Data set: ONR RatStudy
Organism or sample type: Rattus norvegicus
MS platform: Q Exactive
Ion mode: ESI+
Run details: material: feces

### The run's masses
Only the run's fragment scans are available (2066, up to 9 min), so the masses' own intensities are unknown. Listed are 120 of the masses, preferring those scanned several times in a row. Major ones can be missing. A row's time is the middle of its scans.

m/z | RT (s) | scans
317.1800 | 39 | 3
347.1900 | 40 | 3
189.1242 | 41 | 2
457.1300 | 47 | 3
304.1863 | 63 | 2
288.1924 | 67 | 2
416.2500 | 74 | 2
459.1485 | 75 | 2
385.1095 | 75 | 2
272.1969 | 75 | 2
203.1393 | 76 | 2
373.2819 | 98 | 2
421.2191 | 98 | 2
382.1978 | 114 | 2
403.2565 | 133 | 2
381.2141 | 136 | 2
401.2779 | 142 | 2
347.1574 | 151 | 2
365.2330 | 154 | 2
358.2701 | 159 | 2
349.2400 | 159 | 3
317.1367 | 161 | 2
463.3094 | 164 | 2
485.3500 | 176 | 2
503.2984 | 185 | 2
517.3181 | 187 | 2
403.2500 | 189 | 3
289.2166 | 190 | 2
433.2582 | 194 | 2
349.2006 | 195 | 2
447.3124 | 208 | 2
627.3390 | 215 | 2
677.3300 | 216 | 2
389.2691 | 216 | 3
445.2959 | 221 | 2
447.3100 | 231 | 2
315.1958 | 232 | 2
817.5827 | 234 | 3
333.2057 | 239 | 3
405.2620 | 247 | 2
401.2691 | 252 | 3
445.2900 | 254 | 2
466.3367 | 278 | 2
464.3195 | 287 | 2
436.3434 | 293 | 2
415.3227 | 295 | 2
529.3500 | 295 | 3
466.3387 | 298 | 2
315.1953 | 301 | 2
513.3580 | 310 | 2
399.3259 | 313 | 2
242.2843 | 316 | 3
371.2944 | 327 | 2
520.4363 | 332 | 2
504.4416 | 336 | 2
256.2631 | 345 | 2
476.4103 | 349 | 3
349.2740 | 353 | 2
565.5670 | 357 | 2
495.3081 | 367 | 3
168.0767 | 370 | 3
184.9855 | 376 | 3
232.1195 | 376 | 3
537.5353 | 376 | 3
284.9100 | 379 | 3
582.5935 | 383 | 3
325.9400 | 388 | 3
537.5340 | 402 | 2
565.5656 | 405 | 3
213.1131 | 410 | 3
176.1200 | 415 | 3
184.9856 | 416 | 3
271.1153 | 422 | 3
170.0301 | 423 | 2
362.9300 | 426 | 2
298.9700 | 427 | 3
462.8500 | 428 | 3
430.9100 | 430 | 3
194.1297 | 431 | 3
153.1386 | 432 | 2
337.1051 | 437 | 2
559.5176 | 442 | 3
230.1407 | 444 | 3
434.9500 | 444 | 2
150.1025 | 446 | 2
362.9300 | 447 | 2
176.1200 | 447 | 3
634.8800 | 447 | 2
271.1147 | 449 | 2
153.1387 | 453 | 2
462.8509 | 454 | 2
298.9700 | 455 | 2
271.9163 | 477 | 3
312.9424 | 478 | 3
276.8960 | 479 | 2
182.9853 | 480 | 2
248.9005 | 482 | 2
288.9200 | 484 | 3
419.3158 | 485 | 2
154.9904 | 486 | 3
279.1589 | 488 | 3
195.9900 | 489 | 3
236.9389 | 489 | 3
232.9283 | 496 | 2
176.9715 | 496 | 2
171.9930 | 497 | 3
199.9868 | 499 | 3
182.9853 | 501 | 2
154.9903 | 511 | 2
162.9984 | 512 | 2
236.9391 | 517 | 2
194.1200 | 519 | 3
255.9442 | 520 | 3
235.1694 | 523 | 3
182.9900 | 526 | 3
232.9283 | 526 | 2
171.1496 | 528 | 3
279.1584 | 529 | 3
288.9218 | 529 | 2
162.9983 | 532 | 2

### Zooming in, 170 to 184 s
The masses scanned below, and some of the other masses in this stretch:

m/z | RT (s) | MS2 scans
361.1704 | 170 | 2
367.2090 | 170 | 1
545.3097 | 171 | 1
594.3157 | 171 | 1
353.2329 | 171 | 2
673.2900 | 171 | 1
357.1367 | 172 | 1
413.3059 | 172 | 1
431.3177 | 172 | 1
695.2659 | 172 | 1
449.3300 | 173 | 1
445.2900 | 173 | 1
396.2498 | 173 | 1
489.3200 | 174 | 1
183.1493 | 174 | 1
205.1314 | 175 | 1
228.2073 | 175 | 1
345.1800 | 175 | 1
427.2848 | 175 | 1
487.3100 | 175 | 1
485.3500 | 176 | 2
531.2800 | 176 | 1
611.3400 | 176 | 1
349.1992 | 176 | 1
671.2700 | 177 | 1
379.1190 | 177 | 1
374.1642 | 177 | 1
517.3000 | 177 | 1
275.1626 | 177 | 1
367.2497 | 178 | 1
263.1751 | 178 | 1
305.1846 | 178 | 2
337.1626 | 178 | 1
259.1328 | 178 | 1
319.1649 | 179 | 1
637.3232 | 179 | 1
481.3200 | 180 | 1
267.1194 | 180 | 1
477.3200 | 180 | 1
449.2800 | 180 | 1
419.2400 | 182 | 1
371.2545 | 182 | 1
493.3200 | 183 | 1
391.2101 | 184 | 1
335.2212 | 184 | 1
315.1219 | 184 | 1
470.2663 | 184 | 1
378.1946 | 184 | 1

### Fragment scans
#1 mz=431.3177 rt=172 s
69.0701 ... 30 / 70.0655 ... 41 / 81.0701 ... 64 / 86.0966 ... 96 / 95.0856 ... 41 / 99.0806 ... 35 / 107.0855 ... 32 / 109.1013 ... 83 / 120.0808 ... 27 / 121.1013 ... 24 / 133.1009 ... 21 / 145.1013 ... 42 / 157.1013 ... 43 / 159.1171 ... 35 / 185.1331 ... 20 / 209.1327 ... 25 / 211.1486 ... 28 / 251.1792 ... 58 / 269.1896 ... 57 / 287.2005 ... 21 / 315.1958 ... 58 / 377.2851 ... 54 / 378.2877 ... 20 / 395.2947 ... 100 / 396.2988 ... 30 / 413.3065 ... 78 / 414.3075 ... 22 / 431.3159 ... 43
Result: Neutral losses: H2O to 413.3065, 3 H2O to 377.2851. Fragments with one fitting formula: 159.1171 C12H15+, 157.1013 C12H13+, 145.1013 C11H13+, 133.1009 C10H13+, 121.1013 C9H13+, 120.0808 C8H10N+, 109.1013 C8H13+, 107.0855 C8H11+, 95.0856 C7H11+, 86.0966 C5H12N+, 81.0701 C6H9+, 70.0655 C4H8N+, 69.0701 C5H9+. Possible markers: 120.0808 (phenylalanine immonium), 86.0966 (leucine or isoleucine immonium), 70.0655 (proline immonium).

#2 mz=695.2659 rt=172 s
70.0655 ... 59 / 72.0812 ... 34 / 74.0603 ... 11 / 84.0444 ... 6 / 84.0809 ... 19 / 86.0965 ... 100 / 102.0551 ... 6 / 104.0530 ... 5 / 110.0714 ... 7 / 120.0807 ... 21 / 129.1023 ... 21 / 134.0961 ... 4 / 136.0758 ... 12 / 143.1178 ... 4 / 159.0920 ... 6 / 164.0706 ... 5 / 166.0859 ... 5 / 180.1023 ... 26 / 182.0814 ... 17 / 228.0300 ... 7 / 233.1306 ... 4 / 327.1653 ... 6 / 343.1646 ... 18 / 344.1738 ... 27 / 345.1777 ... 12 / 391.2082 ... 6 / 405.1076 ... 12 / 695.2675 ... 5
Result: Fragments with one fitting formula: 159.0920 C10H11N2+, 120.0807 C8H10N+, 102.0551 C4H8NO2+, 86.0965 C5H12N+, 84.0809 C5H10N+, 84.0444 C4H6NO+, 74.0603 C3H8NO+, 72.0812 C4H10N+, 70.0655 C4H8N+. Possible markers: 120.0807 (phenylalanine immonium), 86.0965 (leucine or isoleucine immonium), 84.0809 (lysine or pipecolate immonium).

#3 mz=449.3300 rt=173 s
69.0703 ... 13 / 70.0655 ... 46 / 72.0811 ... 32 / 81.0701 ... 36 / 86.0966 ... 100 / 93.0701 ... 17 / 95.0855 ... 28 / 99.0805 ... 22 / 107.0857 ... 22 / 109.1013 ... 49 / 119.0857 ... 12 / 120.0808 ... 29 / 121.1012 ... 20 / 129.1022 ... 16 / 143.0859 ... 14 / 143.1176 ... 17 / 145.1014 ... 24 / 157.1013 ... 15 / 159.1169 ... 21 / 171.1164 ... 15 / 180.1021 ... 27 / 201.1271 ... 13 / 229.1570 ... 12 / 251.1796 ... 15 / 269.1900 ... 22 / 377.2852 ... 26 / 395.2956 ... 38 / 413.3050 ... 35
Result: Fragments with one fitting formula: 171.1164 C13H15+, 159.1169 C12H15+, 157.1013 C12H13+, 145.1014 C11H13+, 143.0859 C11H11+, 121.1012 C9H13+, 120.0808 C8H10N+, 119.0857 C9H11+, 109.1013 C8H13+, 107.0857 C8H11+, 95.0855 C7H11+, 93.0701 C7H9+, 86.0966 C5H12N+, 81.0701 C6H9+, 72.0811 C4H10N+, 70.0655 C4H8N+, 69.0703 C5H9+. Possible markers: 120.0808 (phenylalanine immonium), 86.0966 (leucine or isoleucine immonium), 70.0655 (proline immonium).

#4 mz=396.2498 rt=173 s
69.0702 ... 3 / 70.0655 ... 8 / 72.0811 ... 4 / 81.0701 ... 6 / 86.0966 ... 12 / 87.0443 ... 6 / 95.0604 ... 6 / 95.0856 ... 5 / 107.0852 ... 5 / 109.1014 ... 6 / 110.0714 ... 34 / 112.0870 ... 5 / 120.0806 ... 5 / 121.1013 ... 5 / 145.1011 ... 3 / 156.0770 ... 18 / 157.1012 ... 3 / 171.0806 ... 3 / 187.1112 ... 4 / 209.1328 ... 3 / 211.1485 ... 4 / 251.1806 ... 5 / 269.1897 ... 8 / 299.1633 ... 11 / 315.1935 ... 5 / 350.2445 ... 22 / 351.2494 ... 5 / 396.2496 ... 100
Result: Likely formula C20H33N3O5 ([M+H]+, ion C20H34N3O5+). (p = 0.92).
Possible structures for C20H33N3O5 [M+H]+ (probability): 0.15 O=C(O)CCCCCCCCCCCCC(=O)NC(Cc1cnc[nH]1)C(=O)O (in silico); 0.03 CCCCCCCCCCOC(=O)CCC(=O)NC(Cc1cnc[nH]1)C(=O)O (in silico); 0.82 something else
Fragment ions: 69.0702 C5H9+; 70.0655 C4H8N+; 72.0811 C4H10N+; 81.0701 C6H9+; 86.0966 C5H12N+; 87.0443 C4H7O2+; 95.0604 C5H7N2+; 95.0856 C7H11+; 107.0852 C8H11+; 109.1014 C8H13+; 110.0714 C5H8N3+; 112.0870 C5H10N3+; 120.0806 C8H10N+; 121.1013 C9H13+; 145.1011 C11H13+; 156.0770 C6H10N3O2+; 157.1012 C12H13+; 171.0806 C12H11O+; 187.1112 C13H15O+; 209.1328 C16H17+; 211.1485 C16H19+; 251.1806 C19H23+; 269.1897 C19H25O+; 299.1633 C19H23O3+; 315.1935 C15H27N2O5+ loss of C5H7N; 350.2445 C19H32N3O3+ loss of CH2O2; 396.2496 C20H34N3O5+ (precursor)

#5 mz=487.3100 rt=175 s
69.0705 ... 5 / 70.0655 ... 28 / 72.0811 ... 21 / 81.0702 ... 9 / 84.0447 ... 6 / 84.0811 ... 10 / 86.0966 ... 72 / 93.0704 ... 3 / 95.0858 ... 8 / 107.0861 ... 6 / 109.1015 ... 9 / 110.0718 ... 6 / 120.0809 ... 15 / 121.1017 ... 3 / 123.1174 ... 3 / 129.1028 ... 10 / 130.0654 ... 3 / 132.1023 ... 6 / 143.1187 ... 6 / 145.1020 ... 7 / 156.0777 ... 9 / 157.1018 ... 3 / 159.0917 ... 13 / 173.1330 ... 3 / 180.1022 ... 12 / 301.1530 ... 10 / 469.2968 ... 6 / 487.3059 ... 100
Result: Fragments with one fitting formula: 159.0917 C10H11N2+, 145.1020 C11H13+, 143.1187 C7H15N2O+, 132.1023 C6H14NO2+, 129.1028 C6H13N2O+, 120.0809 C8H10N+, 109.1015 C8H13+, 107.0861 C8H11+, 95.0858 C7H11+, 86.0966 C5H12N+, 84.0811 C5H10N+, 84.0447 C4H6NO+, 81.0702 C6H9+, 72.0811 C4H10N+, 70.0655 C4H8N+, 69.0705 C5H9+. Possible markers: 159.0917 (tryptophan immonium), 120.0809 (phenylalanine immonium), 86.0966 (leucine or isoleucine immonium). Tentative formulas, best first: C27H43N4O2S+ 0.13; C28H44N2O3P+ 0.10.

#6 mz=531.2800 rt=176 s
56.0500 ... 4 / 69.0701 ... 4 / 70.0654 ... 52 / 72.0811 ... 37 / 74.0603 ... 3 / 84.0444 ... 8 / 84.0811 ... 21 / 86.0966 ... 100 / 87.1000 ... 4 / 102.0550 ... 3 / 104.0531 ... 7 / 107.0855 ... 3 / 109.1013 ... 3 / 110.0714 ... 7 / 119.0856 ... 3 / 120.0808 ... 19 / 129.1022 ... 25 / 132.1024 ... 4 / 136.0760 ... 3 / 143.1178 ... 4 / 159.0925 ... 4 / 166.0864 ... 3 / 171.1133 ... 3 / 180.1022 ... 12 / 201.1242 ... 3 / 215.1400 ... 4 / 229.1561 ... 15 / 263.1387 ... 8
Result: Fragments with one fitting formula: 120.0808 C8H10N+, 86.0966 C5H12N+, 84.0811 C5H10N+, 84.0444 C4H6NO+, 72.0811 C4H10N+, 70.0654 C4H8N+. Possible markers: 120.0808 (phenylalanine immonium), 86.0966 (leucine or isoleucine immonium), 84.0811 (lysine or pipecolate immonium).

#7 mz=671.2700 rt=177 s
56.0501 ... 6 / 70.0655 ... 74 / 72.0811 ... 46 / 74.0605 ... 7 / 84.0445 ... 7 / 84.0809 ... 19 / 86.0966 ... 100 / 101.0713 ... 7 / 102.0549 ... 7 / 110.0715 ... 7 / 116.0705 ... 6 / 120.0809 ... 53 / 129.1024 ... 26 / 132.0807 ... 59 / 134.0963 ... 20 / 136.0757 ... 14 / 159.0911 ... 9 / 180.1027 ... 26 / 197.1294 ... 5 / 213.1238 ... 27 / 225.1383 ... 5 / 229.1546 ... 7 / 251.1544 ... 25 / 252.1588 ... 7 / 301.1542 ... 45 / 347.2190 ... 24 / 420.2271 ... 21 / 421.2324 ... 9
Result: Fragments with one fitting formula: 159.0911 C10H11N2+, 134.0963 C9H12N+, 132.0807 C9H10N+, 120.0809 C8H10N+, 116.0705 C5H10NO2+, 102.0549 C4H8NO2+, 101.0713 C4H9N2O+, 86.0966 C5H12N+, 84.0809 C5H10N+, 84.0445 C4H6NO+, 74.0605 C3H8NO+, 72.0811 C4H10N+, 70.0655 C4H8N+, 56.0501 C3H6N+. Possible markers: 120.0809 (phenylalanine immonium), 86.0966 (leucine or isoleucine immonium), 84.0809 (lysine or pipecolate immonium).

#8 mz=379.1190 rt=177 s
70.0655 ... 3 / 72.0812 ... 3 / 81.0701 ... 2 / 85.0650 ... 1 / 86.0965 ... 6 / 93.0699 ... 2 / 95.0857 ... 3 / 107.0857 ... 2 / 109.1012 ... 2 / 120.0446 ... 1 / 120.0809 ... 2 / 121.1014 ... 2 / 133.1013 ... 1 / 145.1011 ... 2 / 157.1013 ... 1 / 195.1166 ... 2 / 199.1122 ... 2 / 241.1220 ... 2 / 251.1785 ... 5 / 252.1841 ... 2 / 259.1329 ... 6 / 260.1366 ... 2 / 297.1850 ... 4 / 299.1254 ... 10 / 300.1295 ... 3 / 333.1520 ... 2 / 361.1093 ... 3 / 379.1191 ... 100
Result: Neutral losses: H2O to 361.1093. Fragments with one fitting formula: 157.1013 C12H13+, 145.1011 C11H13+, 133.1013 C10H13+, 121.1014 C9H13+, 120.0809 C8H10N+, 109.1012 C8H13+, 107.0857 C8H11+, 95.0857 C7H11+, 93.0699 C7H9+, 86.0965 C5H12N+, 85.0650 C5H9O+, 81.0701 C6H9+, 72.0812 C4H10N+, 70.0655 C4H8N+. Possible markers: 120.0809 (phenylalanine immonium), 86.0965 (leucine or isoleucine immonium), 70.0655 (proline immonium).

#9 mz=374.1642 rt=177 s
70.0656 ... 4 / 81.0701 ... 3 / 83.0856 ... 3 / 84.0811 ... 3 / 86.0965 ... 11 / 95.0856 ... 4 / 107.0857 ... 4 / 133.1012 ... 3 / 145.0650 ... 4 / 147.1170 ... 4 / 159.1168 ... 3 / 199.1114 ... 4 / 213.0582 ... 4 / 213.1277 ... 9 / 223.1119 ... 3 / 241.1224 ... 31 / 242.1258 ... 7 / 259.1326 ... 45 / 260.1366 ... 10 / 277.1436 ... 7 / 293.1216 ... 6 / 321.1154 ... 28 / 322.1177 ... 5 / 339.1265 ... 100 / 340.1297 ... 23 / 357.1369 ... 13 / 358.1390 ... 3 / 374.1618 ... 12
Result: Likely formula C17H24O6S ([M+NH4]+, ion C17H28NO6S+). (p = 0.95).
Fragment ions: 145.0650 C10H9O+; 199.1114 C14H15O+; 213.1277 C15H17O+; 241.1224 C16H17O2+; 259.1326 C16H19O3+; 277.1436 C16H21O4+; 293.1216 C16H21O3S+; 321.1154 C17H21O4S+ loss of 2 H2O + NH3; 339.1265 C17H23O5S+ loss of H2O + NH3; 357.1369 C17H25O6S+ loss of NH3; 374.1618 C17H28NO6S+ (precursor)

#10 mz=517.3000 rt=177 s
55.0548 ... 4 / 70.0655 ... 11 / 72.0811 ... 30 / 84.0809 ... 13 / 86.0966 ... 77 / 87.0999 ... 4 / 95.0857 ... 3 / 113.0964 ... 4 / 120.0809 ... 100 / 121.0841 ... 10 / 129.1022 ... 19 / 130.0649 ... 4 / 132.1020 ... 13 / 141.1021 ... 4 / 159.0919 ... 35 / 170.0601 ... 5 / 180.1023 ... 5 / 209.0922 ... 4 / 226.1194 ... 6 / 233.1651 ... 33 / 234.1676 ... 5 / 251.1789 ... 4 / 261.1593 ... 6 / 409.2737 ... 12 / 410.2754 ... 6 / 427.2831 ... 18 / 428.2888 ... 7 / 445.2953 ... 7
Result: Fragments with one fitting formula: 159.0919 C10H11N2+, 120.0809 C8H10N+, 86.0966 C5H12N+, 84.0809 C5H10N+, 72.0811 C4H10N+, 70.0655 C4H8N+. Possible markers: 159.0919 (tryptophan immonium), 120.0809 (phenylalanine immonium), 86.0966 (leucine or isoleucine immonium).

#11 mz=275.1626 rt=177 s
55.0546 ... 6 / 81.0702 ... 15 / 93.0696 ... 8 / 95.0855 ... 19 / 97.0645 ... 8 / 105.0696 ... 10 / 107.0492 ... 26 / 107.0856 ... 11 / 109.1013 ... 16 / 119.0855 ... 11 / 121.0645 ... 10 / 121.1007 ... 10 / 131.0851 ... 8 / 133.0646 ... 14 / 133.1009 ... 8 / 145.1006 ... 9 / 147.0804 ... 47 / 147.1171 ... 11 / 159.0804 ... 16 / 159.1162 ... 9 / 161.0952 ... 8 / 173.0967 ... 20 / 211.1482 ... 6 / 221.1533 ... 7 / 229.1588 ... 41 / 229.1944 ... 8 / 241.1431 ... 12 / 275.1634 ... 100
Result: Tentatively Podocarpic acid, CC1(C(=O)O)CCCC2(C)c3cc(O)ccc3CCC12 (C17H22O3, [M+H]+). (p = 0.54).
Possible structures for C17H22O3 [M+H]+ (probability): 0.54 Podocarpic acid, CC1(C(=O)O)CCCC2(C)c3cc(O)ccc3CCC12; 0.16 13-Hydroxy-8,11,13-podocarpatrien-18-oic acid, CC1(C(=O)O)CCCC2(C)c3ccc(O)cc3CCC12; 0.30 something else
Fragment ions: 55.0546 C4H7+; 81.0702 C6H9+ loss of C11H14O3; 93.0696 C7H9+ loss of C10H14O3; 95.0855 C7H11+ loss of C10H12O3; 97.0645 C6H9O+ loss of C11H14O2; 105.0696 C8H9+ loss of C9H14O3; 107.0492 C7H7O+ loss of C10H16O2; 107.0856 C8H11+ loss of C9H12O3; 109.1013 C8H13+ loss of C9H10O3; 119.0855 C9H11+ loss of C8H12O3; 121.0645 C8H9O+ loss of C9H14O2; 121.1007 C9H13+ loss of C8H10O3; 131.0851 C10H11+ loss of C7H12O3; 133.0646 C9H9O+ loss of C8H14O2; 133.1009 C10H13+ loss of C7H10O3; 145.1006 C11H13+ loss of C6H10O3; 147.0804 C10H11O+ loss of C7H12O2; 147.1171 C11H15+ loss of C6H8O3; 159.0804 C11H11O+ loss of C6H12O2; 159.1162 C12H15+ loss of C5H8O3; 161.0952 C11H13O+ loss of C6H10O2; 173.0967 C12H13O+ loss of C5H10O2; 211.1482 C16H19+ loss of CH2O2 + H2O; 221.1533 C14H21O2+ loss of C3H2O; 229.1588 C16H21O+ loss of CH2O2; 275.1634 C17H23O3+ (precursor)

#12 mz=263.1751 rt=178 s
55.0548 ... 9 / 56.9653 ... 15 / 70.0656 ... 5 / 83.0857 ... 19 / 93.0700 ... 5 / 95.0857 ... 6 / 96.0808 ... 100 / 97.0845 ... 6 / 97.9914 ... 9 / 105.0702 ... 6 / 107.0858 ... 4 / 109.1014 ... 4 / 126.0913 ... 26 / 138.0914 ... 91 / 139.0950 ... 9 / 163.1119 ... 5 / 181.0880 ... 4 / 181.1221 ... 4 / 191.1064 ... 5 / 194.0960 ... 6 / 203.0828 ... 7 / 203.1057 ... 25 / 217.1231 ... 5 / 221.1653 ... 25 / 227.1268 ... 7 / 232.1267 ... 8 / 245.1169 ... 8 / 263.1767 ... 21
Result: Tentative composition C15H23N2O2+. (p = 0.58).
Fragment ions: 55.0548 C4H7+; 70.0656 C4H8N+ loss of C11H15NO2; 83.0857 C6H11+ loss of C9H12N2O2; 93.0700 C7H9+ loss of C8H14N2O2; 95.0857 C7H11+ loss of C8H12N2O2; 96.0808 C6H10N+ loss of C9H13NO2; 105.0702 C8H9+ loss of C7H14N2O2; 107.0858 C8H11+ loss of C7H12N2O2; 109.1014 C8H13+ loss of C7H10N2O2; 126.0913 C7H12NO+ loss of C8H11NO; 138.0914 C8H12NO+ loss of C7H11NO; 163.1119 C11H15O+ loss of C4H8N2O; 181.1221 C11H17O2+ loss of C4H6N2; 191.1064 C12H15O2+ loss of C3H8N2; 203.1057 C13H15O2+ loss of C2H8N2; 217.1231 C14H17O2+ loss of CH6N2; 221.1653 C13H21N2O+ loss of C2H2O; 263.1767 C15H23N2O2+ (precursor)

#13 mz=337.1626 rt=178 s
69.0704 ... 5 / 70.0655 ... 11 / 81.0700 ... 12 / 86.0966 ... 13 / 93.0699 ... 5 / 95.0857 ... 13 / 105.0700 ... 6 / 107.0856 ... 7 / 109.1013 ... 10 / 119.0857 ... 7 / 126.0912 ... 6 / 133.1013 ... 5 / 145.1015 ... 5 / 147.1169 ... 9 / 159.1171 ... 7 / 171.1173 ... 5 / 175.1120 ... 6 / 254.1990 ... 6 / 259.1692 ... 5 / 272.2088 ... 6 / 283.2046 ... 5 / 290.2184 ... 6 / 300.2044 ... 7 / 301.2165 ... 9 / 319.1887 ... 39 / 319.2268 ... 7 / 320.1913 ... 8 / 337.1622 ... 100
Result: Fragments with one fitting formula: 171.1173 C13H15+, 159.1171 C12H15+, 147.1169 C11H15+, 145.1015 C11H13+, 133.1013 C10H13+, 119.0857 C9H11+, 109.1013 C8H13+, 107.0856 C8H11+, 105.0700 C8H9+, 95.0857 C7H11+, 93.0699 C7H9+, 86.0966 C5H12N+, 81.0700 C6H9+, 70.0655 C4H8N+, 69.0704 C5H9+. Possible markers: 86.0966 (leucine or isoleucine immonium), 70.0655 (proline immonium).

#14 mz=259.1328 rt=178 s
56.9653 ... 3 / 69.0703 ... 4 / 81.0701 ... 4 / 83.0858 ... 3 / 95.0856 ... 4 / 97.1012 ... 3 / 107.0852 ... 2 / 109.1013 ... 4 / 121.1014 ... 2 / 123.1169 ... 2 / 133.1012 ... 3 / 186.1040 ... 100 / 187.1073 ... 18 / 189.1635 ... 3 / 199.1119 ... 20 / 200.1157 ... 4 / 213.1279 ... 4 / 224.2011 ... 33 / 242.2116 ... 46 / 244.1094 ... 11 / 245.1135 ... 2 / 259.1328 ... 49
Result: Likely formula C16H18O3 ([M+H]+, ion C16H19O3+). (p = 0.76).
Fragment ions: 81.0701 C6H9+ loss of C10H10O3; 95.0856 C7H11+ loss of C9H8O3; 186.1040 C13H14O+•; 199.1119 C14H15O+ loss of C2H4O2; 213.1279 C15H17O+ loss of CH2O2; 244.1094 C15H16O3+•; 259.1328 C16H19O3+ (precursor)

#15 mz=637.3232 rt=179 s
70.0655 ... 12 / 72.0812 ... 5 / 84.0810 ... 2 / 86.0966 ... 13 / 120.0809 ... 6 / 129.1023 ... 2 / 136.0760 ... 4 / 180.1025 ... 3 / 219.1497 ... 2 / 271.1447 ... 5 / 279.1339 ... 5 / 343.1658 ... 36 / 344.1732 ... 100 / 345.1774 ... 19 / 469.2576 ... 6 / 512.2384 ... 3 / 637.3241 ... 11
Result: Likely formula C17H22N2O4 ([2M+H]+, ion C34H45N4O8+). Another ion of the same compound would help confirm this. (p = 0.70).
Fragment ions: 70.0655 C4H8N+; 72.0812 C4H10N+; 86.0966 C5H12N+; 120.0809 C8H10N+; 271.1447 C16H19N2O2+; 279.1339 C14H19N2O4+; 343.1658 C19H23N2O4+; 344.1732 C19H24N2O4+•; 637.3241 C34H45N4O8+ (precursor)

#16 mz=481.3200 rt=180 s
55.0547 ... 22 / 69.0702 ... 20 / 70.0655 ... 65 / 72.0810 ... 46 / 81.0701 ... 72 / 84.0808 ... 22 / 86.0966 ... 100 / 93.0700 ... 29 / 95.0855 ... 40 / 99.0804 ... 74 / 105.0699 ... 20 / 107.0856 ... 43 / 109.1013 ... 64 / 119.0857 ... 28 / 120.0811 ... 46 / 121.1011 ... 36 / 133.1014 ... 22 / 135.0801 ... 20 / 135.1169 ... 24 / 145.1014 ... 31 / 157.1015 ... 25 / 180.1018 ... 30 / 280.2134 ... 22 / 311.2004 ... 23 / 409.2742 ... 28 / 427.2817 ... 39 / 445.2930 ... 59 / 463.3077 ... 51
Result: Neutral losses: H2O to 463.3077. Fragments with one fitting formula: 157.1015 C12H13+, 145.1014 C11H13+, 135.1169 C10H15+, 133.1014 C10H13+, 121.1011 C9H13+, 120.0811 C8H10N+, 119.0857 C9H11+, 109.1013 C8H13+, 107.0856 C8H11+, 105.0699 C8H9+, 95.0855 C7H11+, 93.0700 C7H9+, 86.0966 C5H12N+, 84.0808 C5H10N+, 81.0701 C6H9+, 72.0810 C4H10N+, 70.0655 C4H8N+, 69.0702 C5H9+, 55.0547 C4H7+. Possible markers: 120.0811 (phenylalanine immonium), 86.0966 (leucine or isoleucine immonium), 84.0808 (lysine or pipecolate immonium).

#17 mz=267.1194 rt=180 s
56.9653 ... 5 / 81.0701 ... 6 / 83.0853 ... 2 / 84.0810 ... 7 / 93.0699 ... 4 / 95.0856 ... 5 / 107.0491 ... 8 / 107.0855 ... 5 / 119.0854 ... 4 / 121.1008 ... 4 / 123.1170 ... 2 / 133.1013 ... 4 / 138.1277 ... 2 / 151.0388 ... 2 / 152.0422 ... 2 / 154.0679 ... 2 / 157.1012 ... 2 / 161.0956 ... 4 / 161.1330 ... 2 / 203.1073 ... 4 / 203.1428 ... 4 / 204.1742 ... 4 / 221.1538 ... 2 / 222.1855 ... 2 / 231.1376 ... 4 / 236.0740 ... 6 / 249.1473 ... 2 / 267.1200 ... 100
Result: Fragments with one fitting formula: 157.1012 C12H13+, 123.1170 C9H15+, 121.1008 C9H13+, 107.0855 C8H11+, 95.0856 C7H11+, 93.0699 C7H9+, 83.0853 C6H11+, 81.0701 C6H9+.

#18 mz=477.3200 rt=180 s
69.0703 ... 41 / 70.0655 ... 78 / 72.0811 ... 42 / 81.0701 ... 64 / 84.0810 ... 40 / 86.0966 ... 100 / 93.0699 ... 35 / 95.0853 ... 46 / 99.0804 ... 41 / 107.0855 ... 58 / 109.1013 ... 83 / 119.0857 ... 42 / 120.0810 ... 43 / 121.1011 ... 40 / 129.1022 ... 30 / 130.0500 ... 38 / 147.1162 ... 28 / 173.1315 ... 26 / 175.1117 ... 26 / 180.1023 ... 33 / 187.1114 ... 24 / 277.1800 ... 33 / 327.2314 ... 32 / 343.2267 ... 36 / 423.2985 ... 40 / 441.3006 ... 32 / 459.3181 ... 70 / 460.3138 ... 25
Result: Neutral losses: 2 H2O to 441.3006. Fragments with one fitting formula: 147.1162 C11H15+, 130.0500 C5H8NO3+, 121.1011 C9H13+, 120.0810 C8H10N+, 119.0857 C9H11+, 109.1013 C8H13+, 107.0855 C8H11+, 95.0853 C7H11+, 93.0699 C7H9+, 86.0966 C5H12N+, 84.0810 C5H10N+, 81.0701 C6H9+, 72.0811 C4H10N+, 70.0655 C4H8N+, 69.0703 C5H9+. Possible markers: 120.0810 (phenylalanine immonium), 86.0966 (leucine or isoleucine immonium), 84.0810 (lysine or pipecolate immonium).

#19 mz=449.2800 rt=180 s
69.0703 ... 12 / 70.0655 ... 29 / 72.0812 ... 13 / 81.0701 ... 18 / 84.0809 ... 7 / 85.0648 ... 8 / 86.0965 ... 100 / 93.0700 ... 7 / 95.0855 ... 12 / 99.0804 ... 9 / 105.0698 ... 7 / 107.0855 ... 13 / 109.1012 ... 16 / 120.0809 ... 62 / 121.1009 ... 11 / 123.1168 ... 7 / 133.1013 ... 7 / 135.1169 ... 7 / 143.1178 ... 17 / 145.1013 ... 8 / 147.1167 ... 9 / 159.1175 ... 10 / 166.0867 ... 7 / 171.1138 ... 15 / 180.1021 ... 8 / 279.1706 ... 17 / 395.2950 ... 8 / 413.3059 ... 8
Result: Fragments with one fitting formula: 159.1175 C12H15+, 147.1167 C11H15+, 145.1013 C11H13+, 135.1169 C10H15+, 133.1013 C10H13+, 123.1168 C9H15+, 121.1009 C9H13+, 120.0809 C8H10N+, 109.1012 C8H13+, 107.0855 C8H11+, 105.0698 C8H9+, 95.0855 C7H11+, 93.0700 C7H9+, 86.0965 C5H12N+, 84.0809 C5H10N+, 81.0701 C6H9+, 72.0812 C4H10N+, 70.0655 C4H8N+, 69.0703 C5H9+. Possible markers: 120.0809 (phenylalanine immonium), 86.0965 (leucine or isoleucine immonium), 70.0655 (proline immonium). Tentative formulas, best first: C28H37N2O3+ 0.39.

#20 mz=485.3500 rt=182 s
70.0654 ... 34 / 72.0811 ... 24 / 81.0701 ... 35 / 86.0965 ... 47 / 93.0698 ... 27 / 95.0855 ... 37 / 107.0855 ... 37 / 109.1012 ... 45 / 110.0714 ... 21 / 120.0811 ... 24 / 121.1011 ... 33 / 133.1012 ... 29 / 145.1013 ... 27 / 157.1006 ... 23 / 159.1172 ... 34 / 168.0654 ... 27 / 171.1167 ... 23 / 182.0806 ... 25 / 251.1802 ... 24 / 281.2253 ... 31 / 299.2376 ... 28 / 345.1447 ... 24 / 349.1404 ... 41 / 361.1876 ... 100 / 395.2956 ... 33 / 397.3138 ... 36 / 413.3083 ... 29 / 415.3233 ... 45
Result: Fragments with one fitting formula: 171.1167 C13H15+, 159.1172 C12H15+, 157.1006 C12H13+, 145.1013 C11H13+, 133.1012 C10H13+, 121.1011 C9H13+, 120.0811 C8H10N+, 109.1012 C8H13+, 107.0855 C8H11+, 95.0855 C7H11+, 93.0698 C7H9+, 86.0965 C5H12N+, 81.0701 C6H9+, 72.0811 C4H10N+, 70.0654 C4H8N+. Possible markers: 120.0811 (phenylalanine immonium), 86.0965 (leucine or isoleucine immonium), 70.0654 (proline immonium).

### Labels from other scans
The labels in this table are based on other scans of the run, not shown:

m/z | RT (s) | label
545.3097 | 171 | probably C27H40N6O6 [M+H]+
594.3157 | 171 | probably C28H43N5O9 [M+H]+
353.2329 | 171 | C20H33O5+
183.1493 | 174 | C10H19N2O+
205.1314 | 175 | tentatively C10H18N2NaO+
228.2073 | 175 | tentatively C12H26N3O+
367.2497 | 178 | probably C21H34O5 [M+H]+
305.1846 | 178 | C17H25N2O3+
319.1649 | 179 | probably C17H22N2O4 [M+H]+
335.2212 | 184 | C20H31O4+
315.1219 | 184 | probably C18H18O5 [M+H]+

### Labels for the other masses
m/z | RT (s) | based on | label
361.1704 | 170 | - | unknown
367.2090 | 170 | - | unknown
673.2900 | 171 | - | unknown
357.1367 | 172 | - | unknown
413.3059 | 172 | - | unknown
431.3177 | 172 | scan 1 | unknown
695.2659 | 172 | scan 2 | unknown
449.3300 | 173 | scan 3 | unknown
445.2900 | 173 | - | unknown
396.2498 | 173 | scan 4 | probably C20H33N3O5 [M+H]+
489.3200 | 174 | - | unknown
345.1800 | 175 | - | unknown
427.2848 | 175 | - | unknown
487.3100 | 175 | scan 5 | unknown
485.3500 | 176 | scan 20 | unknown
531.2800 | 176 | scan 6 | unknown
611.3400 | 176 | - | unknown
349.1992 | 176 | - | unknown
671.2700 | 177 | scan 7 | unknown
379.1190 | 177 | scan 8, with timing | probably [M+Na]+ of the molecule that gives 374.1642 (C17H24O6S)
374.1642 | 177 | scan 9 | probably C17H24O6S [M+NH4]+
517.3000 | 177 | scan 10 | unknown
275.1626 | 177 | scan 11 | tentatively Podocarpic acid, C17H22O3 [M+H]+
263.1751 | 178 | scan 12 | tentatively C15H23N2O2+
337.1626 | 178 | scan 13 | unknown
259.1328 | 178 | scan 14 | probably C16H18O3 [M+H]+
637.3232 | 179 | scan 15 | probably C17H22N2O4 [2M+H]+
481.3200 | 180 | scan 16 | unknown
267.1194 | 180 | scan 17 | unknown
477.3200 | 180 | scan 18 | unknown
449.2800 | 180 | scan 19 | unknown
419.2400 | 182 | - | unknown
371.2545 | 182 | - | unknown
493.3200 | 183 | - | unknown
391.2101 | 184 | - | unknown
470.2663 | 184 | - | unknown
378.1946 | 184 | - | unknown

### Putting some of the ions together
- At 177 s, 2 masses probably come from one molecule, C17H24O6S: 374.1642 [M+NH4]+ and 379.1190 [M+Na]+.